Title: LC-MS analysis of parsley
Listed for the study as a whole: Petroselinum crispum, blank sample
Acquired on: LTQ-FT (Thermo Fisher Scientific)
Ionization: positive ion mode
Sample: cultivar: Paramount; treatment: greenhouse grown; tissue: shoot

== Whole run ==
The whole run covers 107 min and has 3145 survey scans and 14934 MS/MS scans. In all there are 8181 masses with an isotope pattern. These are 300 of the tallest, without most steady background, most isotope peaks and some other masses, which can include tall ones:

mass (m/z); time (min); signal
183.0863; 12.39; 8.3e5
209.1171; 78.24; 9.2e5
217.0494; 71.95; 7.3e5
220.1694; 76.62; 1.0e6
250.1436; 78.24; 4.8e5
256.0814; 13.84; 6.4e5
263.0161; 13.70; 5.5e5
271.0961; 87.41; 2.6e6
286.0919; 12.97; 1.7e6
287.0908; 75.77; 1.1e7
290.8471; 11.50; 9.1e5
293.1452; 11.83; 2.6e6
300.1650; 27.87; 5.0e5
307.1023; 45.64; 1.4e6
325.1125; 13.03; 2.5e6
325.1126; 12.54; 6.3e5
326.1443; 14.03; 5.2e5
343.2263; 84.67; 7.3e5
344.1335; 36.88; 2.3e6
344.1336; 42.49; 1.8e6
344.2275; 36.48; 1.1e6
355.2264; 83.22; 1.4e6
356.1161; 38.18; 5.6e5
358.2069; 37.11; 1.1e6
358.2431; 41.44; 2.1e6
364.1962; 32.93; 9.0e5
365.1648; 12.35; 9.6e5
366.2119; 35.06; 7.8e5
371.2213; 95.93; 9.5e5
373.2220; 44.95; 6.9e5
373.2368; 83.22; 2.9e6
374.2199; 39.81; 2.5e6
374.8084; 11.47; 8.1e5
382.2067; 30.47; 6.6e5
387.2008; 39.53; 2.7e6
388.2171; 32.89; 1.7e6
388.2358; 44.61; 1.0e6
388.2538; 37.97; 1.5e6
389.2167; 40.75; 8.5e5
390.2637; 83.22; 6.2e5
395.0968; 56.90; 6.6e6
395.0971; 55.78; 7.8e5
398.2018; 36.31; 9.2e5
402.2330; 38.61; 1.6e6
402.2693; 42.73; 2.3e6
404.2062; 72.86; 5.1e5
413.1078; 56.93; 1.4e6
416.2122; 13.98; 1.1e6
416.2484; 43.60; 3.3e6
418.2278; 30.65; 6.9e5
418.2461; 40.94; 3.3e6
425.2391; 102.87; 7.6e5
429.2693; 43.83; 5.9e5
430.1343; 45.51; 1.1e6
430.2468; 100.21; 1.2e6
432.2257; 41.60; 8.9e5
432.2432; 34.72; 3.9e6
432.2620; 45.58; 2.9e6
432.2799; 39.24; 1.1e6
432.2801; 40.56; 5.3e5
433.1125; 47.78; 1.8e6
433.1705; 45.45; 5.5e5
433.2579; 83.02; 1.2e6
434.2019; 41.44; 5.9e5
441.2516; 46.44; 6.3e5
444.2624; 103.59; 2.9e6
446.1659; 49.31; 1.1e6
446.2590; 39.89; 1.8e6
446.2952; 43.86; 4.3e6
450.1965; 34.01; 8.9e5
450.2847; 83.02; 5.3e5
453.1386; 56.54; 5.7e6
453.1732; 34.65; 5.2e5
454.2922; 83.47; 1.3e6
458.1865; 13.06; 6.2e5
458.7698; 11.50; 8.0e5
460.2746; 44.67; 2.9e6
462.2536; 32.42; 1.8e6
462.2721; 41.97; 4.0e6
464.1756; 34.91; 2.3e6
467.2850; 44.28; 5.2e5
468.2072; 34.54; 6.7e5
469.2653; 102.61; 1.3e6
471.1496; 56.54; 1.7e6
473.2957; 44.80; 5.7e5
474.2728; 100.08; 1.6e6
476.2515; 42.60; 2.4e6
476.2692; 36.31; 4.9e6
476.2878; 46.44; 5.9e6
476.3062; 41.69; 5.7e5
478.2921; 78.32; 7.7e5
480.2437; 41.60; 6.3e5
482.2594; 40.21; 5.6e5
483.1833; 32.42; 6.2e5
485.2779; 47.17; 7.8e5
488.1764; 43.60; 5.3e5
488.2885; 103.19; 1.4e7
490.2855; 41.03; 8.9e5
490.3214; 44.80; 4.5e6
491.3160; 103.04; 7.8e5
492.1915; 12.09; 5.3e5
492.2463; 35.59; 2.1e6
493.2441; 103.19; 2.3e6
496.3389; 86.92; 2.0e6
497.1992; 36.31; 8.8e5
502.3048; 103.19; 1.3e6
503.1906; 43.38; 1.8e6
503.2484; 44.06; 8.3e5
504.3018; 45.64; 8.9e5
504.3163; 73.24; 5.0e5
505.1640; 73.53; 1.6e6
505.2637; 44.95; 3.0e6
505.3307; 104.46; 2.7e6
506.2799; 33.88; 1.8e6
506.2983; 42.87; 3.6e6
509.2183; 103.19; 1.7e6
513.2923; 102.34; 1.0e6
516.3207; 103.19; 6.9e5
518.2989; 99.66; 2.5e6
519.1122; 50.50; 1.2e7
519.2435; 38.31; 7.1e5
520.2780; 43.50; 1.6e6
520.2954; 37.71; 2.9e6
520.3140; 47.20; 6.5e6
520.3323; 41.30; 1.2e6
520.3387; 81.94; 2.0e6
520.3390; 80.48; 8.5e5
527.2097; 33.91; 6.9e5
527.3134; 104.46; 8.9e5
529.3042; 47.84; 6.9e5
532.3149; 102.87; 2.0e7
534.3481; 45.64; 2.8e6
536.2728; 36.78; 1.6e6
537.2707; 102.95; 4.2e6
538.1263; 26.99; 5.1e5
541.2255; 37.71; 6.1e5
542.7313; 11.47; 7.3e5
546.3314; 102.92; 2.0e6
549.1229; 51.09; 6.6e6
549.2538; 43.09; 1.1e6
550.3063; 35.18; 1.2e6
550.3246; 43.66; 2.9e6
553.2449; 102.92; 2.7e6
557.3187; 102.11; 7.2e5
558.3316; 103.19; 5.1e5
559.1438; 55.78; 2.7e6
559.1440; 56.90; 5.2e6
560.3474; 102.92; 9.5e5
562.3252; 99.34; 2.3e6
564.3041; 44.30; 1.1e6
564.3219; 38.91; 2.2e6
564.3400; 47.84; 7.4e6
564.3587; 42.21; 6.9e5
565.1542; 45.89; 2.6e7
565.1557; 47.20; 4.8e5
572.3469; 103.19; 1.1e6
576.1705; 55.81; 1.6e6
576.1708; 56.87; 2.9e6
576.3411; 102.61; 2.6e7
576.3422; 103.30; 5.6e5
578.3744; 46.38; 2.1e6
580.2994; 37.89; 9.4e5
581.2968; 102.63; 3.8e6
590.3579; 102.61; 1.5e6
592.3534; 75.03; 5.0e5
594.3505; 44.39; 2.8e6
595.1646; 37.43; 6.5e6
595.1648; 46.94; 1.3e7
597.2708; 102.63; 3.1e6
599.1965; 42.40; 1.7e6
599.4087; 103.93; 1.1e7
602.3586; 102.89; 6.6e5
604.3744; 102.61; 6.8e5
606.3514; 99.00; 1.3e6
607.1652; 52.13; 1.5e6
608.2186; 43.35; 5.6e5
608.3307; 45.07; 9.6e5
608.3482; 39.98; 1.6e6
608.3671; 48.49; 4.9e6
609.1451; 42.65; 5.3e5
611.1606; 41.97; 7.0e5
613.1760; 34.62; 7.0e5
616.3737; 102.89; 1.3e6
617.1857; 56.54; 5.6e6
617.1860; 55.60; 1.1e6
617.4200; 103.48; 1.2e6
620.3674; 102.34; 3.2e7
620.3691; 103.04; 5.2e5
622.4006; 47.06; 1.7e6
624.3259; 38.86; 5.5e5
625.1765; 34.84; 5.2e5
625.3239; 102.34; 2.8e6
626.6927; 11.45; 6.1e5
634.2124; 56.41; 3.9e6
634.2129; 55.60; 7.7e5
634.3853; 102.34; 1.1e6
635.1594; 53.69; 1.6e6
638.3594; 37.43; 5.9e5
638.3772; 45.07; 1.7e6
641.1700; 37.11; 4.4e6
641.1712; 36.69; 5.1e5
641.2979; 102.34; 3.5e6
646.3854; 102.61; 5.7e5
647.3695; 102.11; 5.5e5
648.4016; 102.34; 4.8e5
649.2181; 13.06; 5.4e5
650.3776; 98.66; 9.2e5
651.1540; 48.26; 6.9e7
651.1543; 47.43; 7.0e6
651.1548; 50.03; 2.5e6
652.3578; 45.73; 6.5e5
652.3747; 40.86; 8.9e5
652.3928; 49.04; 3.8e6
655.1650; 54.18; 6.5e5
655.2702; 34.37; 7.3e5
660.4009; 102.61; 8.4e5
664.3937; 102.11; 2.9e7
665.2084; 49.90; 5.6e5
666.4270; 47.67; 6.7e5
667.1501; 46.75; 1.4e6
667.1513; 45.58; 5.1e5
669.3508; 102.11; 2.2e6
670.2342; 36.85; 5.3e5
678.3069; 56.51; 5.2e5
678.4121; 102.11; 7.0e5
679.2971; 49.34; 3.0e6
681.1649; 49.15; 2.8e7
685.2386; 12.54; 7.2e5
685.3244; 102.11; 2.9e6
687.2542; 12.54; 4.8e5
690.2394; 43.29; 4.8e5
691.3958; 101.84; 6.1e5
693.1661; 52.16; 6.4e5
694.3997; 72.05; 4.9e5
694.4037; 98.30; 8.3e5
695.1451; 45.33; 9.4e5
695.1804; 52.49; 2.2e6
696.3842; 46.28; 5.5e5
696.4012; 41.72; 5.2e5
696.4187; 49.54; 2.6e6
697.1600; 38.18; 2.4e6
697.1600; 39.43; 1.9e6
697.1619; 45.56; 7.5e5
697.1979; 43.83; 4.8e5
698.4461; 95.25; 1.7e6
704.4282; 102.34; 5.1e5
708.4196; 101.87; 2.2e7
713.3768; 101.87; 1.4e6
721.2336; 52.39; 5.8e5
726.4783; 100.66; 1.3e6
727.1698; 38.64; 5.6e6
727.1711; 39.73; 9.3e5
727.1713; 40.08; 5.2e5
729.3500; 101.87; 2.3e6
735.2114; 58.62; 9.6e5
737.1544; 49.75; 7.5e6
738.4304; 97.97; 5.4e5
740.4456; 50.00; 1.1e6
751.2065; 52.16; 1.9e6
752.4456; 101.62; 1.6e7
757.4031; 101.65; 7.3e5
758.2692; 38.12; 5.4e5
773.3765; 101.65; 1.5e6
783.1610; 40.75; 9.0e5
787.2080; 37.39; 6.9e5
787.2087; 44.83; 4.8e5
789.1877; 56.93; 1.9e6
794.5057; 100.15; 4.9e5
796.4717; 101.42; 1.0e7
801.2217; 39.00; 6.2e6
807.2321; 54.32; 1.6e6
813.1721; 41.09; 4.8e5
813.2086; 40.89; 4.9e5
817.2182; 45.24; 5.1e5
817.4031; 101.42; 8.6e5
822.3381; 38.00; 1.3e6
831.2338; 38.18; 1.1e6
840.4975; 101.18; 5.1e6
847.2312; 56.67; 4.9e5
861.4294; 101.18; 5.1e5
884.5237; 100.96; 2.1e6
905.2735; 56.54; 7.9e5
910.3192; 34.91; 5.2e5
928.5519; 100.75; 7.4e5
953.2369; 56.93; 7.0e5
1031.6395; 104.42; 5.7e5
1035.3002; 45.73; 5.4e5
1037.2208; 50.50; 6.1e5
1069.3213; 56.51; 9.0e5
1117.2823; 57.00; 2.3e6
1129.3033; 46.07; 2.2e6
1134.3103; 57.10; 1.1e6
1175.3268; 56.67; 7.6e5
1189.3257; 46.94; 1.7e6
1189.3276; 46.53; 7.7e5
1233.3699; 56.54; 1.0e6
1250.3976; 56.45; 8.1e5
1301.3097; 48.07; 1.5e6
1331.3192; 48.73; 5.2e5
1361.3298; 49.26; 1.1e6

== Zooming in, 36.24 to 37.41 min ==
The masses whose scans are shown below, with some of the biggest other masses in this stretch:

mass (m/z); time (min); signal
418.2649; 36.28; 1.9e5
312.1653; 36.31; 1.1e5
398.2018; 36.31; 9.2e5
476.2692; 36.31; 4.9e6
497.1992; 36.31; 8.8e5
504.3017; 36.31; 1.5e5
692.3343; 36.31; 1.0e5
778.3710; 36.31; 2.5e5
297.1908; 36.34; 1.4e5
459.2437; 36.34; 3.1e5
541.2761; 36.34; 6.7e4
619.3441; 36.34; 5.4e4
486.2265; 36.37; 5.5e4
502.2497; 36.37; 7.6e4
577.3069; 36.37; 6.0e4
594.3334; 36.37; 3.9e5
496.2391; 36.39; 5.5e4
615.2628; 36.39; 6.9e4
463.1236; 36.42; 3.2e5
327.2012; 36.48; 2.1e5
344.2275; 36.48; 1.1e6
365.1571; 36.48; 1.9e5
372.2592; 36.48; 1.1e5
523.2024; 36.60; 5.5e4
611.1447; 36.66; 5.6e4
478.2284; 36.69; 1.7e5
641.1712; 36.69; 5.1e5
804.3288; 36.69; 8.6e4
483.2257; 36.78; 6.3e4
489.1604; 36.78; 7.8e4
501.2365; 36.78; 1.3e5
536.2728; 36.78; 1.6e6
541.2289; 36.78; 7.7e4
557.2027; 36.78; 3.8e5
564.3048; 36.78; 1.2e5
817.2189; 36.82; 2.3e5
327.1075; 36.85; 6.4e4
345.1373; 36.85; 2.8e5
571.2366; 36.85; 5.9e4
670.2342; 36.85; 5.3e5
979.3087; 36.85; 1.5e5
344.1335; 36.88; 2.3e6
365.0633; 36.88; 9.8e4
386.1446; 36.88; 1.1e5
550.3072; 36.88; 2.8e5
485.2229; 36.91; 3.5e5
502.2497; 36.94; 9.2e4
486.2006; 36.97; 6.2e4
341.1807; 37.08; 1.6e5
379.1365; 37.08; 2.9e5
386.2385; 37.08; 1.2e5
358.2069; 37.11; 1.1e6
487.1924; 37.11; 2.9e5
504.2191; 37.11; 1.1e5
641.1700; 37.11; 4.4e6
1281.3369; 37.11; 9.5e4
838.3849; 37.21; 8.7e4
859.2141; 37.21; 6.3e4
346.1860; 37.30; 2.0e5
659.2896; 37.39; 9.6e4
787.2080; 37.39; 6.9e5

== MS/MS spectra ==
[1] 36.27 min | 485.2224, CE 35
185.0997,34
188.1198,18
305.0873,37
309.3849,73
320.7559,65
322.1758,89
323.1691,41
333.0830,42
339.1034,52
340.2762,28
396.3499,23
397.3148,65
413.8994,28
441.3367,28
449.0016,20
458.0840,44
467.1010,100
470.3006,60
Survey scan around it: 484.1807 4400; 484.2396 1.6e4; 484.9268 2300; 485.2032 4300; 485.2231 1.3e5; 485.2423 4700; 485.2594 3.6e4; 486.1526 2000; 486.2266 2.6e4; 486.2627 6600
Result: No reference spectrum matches. No confident formula. Mass differences fit C6H10O5 to 323.1691.

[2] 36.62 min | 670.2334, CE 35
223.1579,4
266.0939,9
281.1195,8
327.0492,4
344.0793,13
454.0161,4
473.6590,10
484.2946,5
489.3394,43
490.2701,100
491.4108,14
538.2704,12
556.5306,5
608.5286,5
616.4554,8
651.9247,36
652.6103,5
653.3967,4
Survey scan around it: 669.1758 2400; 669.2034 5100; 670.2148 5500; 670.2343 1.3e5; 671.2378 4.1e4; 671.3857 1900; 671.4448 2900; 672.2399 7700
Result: Best ion formula, uncertain: C30H40NO16+. Another ion of the same compound would help confirm this. Much of the strong signal is not assigned to this ion.

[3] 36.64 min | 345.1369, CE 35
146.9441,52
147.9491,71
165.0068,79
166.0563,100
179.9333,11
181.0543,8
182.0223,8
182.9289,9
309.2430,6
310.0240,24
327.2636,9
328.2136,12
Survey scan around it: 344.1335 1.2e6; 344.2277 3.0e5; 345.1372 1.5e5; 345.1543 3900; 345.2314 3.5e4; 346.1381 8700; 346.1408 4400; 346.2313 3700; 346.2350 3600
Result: Best ion formula, uncertain: C15H22NO8+. What was isolated is the M+1 isotope of that ion.

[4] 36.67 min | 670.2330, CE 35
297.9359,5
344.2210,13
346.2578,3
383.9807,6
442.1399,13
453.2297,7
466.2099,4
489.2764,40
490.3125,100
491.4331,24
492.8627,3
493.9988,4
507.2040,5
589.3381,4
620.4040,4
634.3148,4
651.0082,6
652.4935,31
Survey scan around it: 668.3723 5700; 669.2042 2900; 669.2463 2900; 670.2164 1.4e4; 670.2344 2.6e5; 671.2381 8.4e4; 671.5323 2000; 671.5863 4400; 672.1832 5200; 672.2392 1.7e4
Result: Best ion formula, uncertain: C30H40NO16+. Another ion of the same compound would help confirm this. Much of the strong signal is not assigned to this ion.

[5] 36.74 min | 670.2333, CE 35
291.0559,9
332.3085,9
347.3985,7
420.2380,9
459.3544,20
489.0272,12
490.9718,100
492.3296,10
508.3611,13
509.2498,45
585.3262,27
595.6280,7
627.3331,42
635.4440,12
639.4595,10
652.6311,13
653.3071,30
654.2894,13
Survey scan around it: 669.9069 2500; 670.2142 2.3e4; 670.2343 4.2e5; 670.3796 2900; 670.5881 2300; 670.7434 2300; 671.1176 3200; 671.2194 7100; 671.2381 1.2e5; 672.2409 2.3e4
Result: The ion is C30H40NO16+. Another ion of the same compound would help confirm this. Much of the strong signal is not assigned to this ion.

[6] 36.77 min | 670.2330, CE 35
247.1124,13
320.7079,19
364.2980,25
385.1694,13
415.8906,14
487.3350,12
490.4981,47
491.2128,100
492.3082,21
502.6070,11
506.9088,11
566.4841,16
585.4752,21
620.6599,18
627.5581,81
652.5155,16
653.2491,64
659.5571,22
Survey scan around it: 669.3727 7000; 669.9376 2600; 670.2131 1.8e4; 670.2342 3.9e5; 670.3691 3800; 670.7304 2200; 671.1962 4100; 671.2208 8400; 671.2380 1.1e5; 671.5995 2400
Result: The ion is C30H40NO16+. Another ion of the same compound would help confirm this. Much of the strong signal is not assigned to this ion.

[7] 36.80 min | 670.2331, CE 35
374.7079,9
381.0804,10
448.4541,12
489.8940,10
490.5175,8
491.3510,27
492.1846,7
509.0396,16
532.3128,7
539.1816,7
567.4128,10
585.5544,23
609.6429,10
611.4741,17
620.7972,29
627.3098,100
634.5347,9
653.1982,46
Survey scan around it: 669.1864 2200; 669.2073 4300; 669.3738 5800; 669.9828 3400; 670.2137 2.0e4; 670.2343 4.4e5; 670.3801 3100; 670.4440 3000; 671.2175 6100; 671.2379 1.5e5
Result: The ion is C30H40NO16+. Another ion of the same compound would help confirm this. Much of the strong signal is not assigned to this ion.

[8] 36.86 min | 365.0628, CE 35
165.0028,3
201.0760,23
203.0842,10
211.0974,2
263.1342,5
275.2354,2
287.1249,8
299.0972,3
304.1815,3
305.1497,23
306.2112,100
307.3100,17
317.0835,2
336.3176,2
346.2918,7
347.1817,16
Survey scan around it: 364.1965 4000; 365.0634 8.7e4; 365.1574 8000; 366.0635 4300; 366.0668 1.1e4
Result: The ion is C15H18KO8+. Another ion of the same compound would help confirm this. Much of the strong signal is not assigned to this ion.

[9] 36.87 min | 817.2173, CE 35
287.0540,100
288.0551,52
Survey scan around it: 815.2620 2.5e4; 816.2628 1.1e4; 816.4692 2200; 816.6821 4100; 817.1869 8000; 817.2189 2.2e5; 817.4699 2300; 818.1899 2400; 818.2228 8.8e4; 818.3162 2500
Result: Likely formula C38H41O20 ([M]+, ion C38H41O20+).
Peak assignments:
  287.0540 = C15H11O6+
Ranked candidates for C38H41O20 [M]+:
  COc1cc(C=CC(=O)OCC2OC(Oc3cc4c(OC5OC(CO)C(O)C(O)C5O)cc(O)cc4[o+]c3-c3ccc(O)c(O)c3)C(O)C(O)C2O)cc(OC)c1O 12%
  COc1cc(C=CC(=O)OCC2OC(Oc3cc(O)cc4[o+]c(-c5ccc(O)c(O)c5)c(OC5OC(CO)C(O)C(O)C5O)cc34)C(O)C(O)C2O)cc(OC)c1O (in silico) 4%
  none of these 84%

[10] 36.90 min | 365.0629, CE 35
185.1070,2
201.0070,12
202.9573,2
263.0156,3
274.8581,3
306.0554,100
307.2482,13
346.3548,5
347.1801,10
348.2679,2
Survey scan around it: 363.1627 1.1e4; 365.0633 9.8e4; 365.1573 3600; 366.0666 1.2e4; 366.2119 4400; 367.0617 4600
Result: The ion is C15H18KO8+. Another ion of the same compound would help confirm this. Much of the strong signal is not assigned to this ion.

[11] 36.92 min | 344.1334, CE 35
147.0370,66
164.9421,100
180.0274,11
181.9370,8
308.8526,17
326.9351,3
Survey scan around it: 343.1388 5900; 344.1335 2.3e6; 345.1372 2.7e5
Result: Elutes with scan 8, and together they fit one molecule, C15H18O8, as [M+K]+ there and [M+NH4]+ here. That would make the ion C15H22NO8+.

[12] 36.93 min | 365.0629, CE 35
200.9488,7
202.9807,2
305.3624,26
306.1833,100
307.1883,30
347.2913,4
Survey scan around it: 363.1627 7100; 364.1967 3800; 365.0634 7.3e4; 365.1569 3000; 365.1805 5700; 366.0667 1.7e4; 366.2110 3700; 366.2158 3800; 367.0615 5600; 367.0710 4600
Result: The ion is C15H18KO8+. Another ion of the same compound would help confirm this. Much of the strong signal is not assigned to this ion.

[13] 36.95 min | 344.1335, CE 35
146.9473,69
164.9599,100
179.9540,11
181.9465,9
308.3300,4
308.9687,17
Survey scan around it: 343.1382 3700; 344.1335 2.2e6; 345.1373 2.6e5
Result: Elutes with scan 8, and the two masses fit one molecule, C15H18O8, as [M+K]+ there and [M+NH4]+ here. So this ion is probably C15H22NO8+.

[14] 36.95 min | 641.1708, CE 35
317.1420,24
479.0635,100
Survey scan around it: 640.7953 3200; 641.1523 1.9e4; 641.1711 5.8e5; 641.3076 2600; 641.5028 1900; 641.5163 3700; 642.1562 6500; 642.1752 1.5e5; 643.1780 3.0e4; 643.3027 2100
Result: The ion is C28H33O17+. A better scan would help confirm this.

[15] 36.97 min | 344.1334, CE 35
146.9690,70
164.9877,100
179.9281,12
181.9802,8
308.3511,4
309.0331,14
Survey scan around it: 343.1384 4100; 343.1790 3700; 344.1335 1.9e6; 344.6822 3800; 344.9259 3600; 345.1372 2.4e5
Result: Comes out with scan 8, and the two masses fit one molecule, C15H18O8, as [M+K]+ there and [M+NH4]+ here. The ion is then C15H22NO8+.

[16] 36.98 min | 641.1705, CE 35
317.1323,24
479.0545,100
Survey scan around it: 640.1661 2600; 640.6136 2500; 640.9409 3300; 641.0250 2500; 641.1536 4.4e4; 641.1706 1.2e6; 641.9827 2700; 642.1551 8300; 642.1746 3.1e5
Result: The ion is C28H33O17+. A better scan would help confirm this. Much of the strong signal is not assigned to this ion.

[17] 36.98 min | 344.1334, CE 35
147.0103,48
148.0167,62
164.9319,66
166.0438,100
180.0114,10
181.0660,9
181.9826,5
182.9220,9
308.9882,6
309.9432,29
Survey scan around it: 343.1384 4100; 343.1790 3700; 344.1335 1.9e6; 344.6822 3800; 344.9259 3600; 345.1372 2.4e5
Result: Elutes with scan 8, and the two masses fit one molecule, C15H18O8, as [M+K]+ there and [M+NH4]+ here. That would make the ion C15H22NO8+.

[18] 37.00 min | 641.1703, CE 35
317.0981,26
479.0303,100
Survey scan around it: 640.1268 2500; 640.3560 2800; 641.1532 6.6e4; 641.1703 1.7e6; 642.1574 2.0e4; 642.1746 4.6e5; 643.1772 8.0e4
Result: Likely Isorhamnetin-3,7-di-O-glucoside, COc1cc(-c2oc3cc(OC4OC(CO)C(O)C(O)C4O)cc(O)c3c(=O)c2OC2OC(CO)C(O)C(O)C2O)ccc1O or a close isomer (C28H32O17, [M+H]+). A better scan would help confirm this.
Peak assignments:
  479.0303 = C16H15O17+
Ranked candidates:
  Isorhamnetin-3,7-di-O-glucoside, COc1cc(-c2oc3cc(OC4OC(CO)C(O)C(O)C4O)cc(O)c3c(=O)c2OC2OC(CO)C(O)C(O)C2O)ccc1O as [M+H]+ 8%
  Pedunculosumoside F, O=c1c(CO)c(-c2ccc(OC3OC(CO)C(O)C(O)C3O)c(O)c2)oc2cc(OC3OC(CO)C(O)C(O)C3O)cc(O)c12 as [M+H]+ 3%
  COc1cc(-c2oc3cc(O)cc(O)c3c(=O)c2OC2OC(CO)C(O)C(O)C2O)ccc1OC1OC(CO)C(O)C(O)C1O as [M+H]+ 3%
  Petunidin 3,5-O-diglucoside, COc1cc(-c2[o+]c3cc(O)cc(OC4OC(CO)C(O)C(O)C4O)c3cc2OC2OC(CO)C(O)C(O)C2O)cc(O)c1O as [M]+ 3%
  none of these 83%

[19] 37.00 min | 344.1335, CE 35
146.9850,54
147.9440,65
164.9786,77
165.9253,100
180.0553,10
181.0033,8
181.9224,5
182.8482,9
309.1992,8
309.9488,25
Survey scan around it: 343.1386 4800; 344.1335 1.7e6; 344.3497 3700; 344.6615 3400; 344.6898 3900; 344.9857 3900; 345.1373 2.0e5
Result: Comes out with scan 8, and the two masses fit one molecule, C15H18O8, as [M+K]+ there and [M+NH4]+ here. That would make the ion C15H22NO8+.

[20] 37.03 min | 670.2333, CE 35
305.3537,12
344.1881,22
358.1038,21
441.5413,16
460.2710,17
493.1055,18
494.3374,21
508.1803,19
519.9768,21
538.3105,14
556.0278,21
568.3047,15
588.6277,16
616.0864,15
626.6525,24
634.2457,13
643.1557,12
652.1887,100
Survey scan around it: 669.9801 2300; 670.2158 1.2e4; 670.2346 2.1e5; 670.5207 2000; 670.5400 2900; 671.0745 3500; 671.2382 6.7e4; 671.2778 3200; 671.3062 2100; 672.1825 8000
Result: The ion is C30H40NO16+. Another ion of the same compound would help confirm this. Much of the strong signal is not assigned to this ion.

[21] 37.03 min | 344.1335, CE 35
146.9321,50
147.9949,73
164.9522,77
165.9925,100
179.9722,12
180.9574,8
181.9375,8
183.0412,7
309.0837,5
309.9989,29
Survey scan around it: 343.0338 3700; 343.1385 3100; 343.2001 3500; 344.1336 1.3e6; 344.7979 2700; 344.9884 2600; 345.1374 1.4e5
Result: Comes out with scan 8, and the two masses fit one molecule, C15H18O8, as [M+K]+ there and [M+NH4]+ here. The ion is then C15H22NO8+.

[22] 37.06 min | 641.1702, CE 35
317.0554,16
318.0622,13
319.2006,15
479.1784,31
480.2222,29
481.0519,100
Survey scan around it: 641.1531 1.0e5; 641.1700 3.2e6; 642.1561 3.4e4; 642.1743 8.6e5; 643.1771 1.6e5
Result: The ion is C28H33O17+. A better scan would help confirm this. Much of the strong signal is not assigned to this ion.

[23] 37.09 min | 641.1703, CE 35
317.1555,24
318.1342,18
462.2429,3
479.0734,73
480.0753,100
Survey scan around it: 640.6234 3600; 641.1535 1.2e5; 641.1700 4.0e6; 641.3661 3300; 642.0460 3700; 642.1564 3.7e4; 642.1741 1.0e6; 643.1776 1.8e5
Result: The ion is C28H33O17+. A better scan would help confirm this.

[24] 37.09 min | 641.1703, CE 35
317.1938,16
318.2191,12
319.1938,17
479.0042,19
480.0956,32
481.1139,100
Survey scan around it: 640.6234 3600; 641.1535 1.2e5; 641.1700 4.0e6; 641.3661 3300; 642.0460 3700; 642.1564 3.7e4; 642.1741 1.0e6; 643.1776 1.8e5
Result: Likely Isorhamnetin-3,7-di-O-glucoside, COc1cc(-c2oc3cc(OC4OC(CO)C(O)C(O)C4O)cc(O)c3c(=O)c2OC2OC(CO)C(O)C(O)C2O)ccc1O or a close isomer (C28H32O17, [M+H]+). Likely class: Flavonoids. A better scan would help confirm this.
Peak assignments:
  481.1139 = C25H21O10+
Ranked candidates:
  Isorhamnetin-3,7-di-O-glucoside, COc1cc(-c2oc3cc(OC4OC(CO)C(O)C(O)C4O)cc(O)c3c(=O)c2OC2OC(CO)C(O)C(O)C2O)ccc1O as [M+H]+ 8%
  Pedunculosumoside F, O=c1c(CO)c(-c2ccc(OC3OC(CO)C(O)C(O)C3O)c(O)c2)oc2cc(OC3OC(CO)C(O)C(O)C3O)cc(O)c12 as [M+H]+ 3%
  COc1cc(-c2oc3cc(O)cc(O)c3c(=O)c2OC2OC(CO)C(O)C(O)C2O)ccc1OC1OC(CO)C(O)C(O)C1O as [M+H]+ 3%
  Petunidin 3,5-O-diglucoside, COc1cc(-c2[o+]c3cc(O)cc(OC4OC(CO)C(O)C(O)C4O)c3cc2OC2OC(CO)C(O)C(O)C2O)cc(O)c1O as [M]+ 3%
  none of these 83%

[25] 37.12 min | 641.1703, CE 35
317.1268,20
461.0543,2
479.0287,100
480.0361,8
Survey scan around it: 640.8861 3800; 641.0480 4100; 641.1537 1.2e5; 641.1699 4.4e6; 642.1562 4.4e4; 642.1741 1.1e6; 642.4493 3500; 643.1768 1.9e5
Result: [M+H]+ of C28H32O17: Isorhamnetin-3,7-di-O-glucoside, COc1cc(-c2oc3cc(OC4OC(CO)C(O)C(O)C4O)cc(O)c3c(=O)c2OC2OC(CO)C(O)C(O)C2O)ccc1O, or an isomer much like it. Likely class: Flavonoids. A better scan would help confirm this.
Peak assignments:
  479.0287 = C16H15O17+

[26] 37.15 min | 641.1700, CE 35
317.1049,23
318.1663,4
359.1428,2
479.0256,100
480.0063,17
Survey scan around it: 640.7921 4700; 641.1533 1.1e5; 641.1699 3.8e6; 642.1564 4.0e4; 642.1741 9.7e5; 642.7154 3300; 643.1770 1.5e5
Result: The ion is C28H33O17+. A better scan would help confirm this.

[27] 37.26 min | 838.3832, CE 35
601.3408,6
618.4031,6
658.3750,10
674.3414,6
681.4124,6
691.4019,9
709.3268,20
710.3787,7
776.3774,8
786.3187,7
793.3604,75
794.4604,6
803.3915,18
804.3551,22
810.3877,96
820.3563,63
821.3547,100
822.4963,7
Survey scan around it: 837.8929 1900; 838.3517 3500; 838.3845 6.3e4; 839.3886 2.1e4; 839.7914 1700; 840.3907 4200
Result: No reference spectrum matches. No confident formula. Mass differences fit NH3 to 821.3547, CO to 810.3877, CH3NO to 793.3604.

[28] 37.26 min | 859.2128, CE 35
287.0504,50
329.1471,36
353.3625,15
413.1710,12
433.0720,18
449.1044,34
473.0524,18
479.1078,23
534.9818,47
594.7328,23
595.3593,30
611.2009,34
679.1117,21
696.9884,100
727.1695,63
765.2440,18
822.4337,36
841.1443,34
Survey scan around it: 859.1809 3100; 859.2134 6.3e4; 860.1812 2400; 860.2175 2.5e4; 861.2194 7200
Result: Best ion formula, uncertain: C36H43O24+.

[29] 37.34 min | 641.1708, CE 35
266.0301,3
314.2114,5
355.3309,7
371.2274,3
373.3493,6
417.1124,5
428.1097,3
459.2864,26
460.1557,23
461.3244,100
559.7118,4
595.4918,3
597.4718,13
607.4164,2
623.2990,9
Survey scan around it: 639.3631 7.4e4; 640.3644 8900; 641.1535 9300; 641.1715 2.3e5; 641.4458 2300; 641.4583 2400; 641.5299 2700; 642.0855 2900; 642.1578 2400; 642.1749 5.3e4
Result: Best ion formula, uncertain: C28H33O17+. A better scan would help confirm this. Much of the strong signal is not assigned to this ion.

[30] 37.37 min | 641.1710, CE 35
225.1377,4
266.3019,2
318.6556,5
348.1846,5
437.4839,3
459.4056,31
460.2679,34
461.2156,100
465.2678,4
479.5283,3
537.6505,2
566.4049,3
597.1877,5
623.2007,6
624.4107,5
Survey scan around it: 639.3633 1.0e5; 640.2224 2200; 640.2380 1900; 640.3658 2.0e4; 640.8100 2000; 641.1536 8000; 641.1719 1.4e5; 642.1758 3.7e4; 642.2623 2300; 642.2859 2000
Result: [M+H]+ of C28H32O17: Isorhamnetin-3,7-di-O-glucoside, COc1cc(-c2oc3cc(OC4OC(CO)C(O)C(O)C4O)cc(O)c3c(=O)c2OC2OC(CO)C(O)C(O)C2O)ccc1O, or an isomer much like it. A better scan would help confirm this.

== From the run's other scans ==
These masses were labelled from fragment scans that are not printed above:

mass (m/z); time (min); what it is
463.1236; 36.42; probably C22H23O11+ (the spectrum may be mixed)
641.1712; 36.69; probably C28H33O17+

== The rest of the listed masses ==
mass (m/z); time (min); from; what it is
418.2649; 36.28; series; probably an ethoxylated polymer, one of a series 44.026 Da apart in neutral mass
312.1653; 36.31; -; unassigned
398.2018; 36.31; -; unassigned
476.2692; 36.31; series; probably an ethoxylated polymer, one of a series 44.026 Da apart in neutral mass
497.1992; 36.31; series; probably an ethoxylated polymer, one of a series 44.026 Da apart in neutral mass
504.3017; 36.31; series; probably an ethoxylated polymer, one of a series 44.026 Da apart in neutral mass
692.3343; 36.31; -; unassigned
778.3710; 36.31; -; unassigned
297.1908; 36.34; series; probably an ethoxylated polymer, one of a series 44.026 Da apart in neutral mass
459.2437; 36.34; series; probably an ethoxylated polymer, one of a series 44.026 Da apart in neutral mass
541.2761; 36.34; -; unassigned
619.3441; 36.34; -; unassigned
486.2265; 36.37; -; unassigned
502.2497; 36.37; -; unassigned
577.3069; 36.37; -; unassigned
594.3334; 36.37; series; probably an ethoxylated polymer, one of a series 44.026 Da apart in neutral mass
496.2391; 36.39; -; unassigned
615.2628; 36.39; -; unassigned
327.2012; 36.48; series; probably an ethoxylated polymer, one of a series 44.026 Da apart in neutral mass
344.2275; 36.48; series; probably an ethoxylated polymer, one of a series 44.026 Da apart in neutral mass
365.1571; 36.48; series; probably an ethoxylated polymer, one of a series 44.026 Da apart in neutral mass
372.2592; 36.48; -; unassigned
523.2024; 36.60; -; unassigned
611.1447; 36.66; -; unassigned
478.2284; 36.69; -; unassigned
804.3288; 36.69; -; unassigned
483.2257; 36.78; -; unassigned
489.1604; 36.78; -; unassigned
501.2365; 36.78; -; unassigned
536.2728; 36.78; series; probably an ethoxylated polymer, one of a series 44.026 Da apart in neutral mass
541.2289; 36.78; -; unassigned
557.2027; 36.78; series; probably an ethoxylated polymer, one of a series 44.026 Da apart in neutral mass
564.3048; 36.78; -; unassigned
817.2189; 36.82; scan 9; probably C38H41O20 [M]+
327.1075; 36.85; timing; probably [M+H]+ of the molecule that gives 344.1335 (C15H18O8)
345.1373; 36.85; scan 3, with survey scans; probably an isotope peak of 344.1335
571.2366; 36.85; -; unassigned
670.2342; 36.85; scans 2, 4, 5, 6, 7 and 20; tentatively C30H40NO16+ (the spectrum may be mixed)
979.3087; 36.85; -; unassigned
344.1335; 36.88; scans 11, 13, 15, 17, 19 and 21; probably C15H22NO8+ (the spectrum may be mixed), which with 327.1075 and 365.0633 fits [M+NH4]+ of C15H18O8
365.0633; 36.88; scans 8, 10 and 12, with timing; probably [M+K]+ of the molecule that gives 344.1335 (C15H18O8)
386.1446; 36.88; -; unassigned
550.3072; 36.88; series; probably an ethoxylated polymer, one of a series 44.026 Da apart in neutral mass
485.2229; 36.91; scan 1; unassigned
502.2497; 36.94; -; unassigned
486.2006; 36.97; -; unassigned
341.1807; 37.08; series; probably an ethoxylated polymer, one of a series 44.026 Da apart in neutral mass
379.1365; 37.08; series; probably an ethoxylated polymer, one of a series 44.026 Da apart in neutral mass
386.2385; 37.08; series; probably an ethoxylated polymer, one of a series 44.026 Da apart in neutral mass
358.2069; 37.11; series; probably an ethoxylated polymer, one of a series 44.026 Da apart in neutral mass
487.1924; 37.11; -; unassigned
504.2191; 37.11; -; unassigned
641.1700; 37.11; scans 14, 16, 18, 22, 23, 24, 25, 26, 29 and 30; likely Isorhamnetin-3,7-di-O-glucoside or an isomer, C28H32O17 [M+H]+
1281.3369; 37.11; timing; probably [2M+H]+ of the molecule that gives 641.1700 (likely Isorhamnetin-3,7-di-O-glucoside or an isomer)
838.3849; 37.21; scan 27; unassigned
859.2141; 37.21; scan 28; tentatively C36H43O24+
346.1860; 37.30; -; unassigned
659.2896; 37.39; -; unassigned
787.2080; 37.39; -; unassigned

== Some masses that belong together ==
- At 36.88 min, 3 masses probably come from one molecule, C15H18O8: 344.1335 [M+NH4]+, 327.1075 [M+H]+ and 365.0633 [M+K]+.
- At 37.11 min, 2 masses probably come from one molecule, likely Isorhamnetin-3,7-di-O-glucoside or an isomer (C28H32O17): 641.1700 [M+H]+ and 1281.3369 [2M+H]+.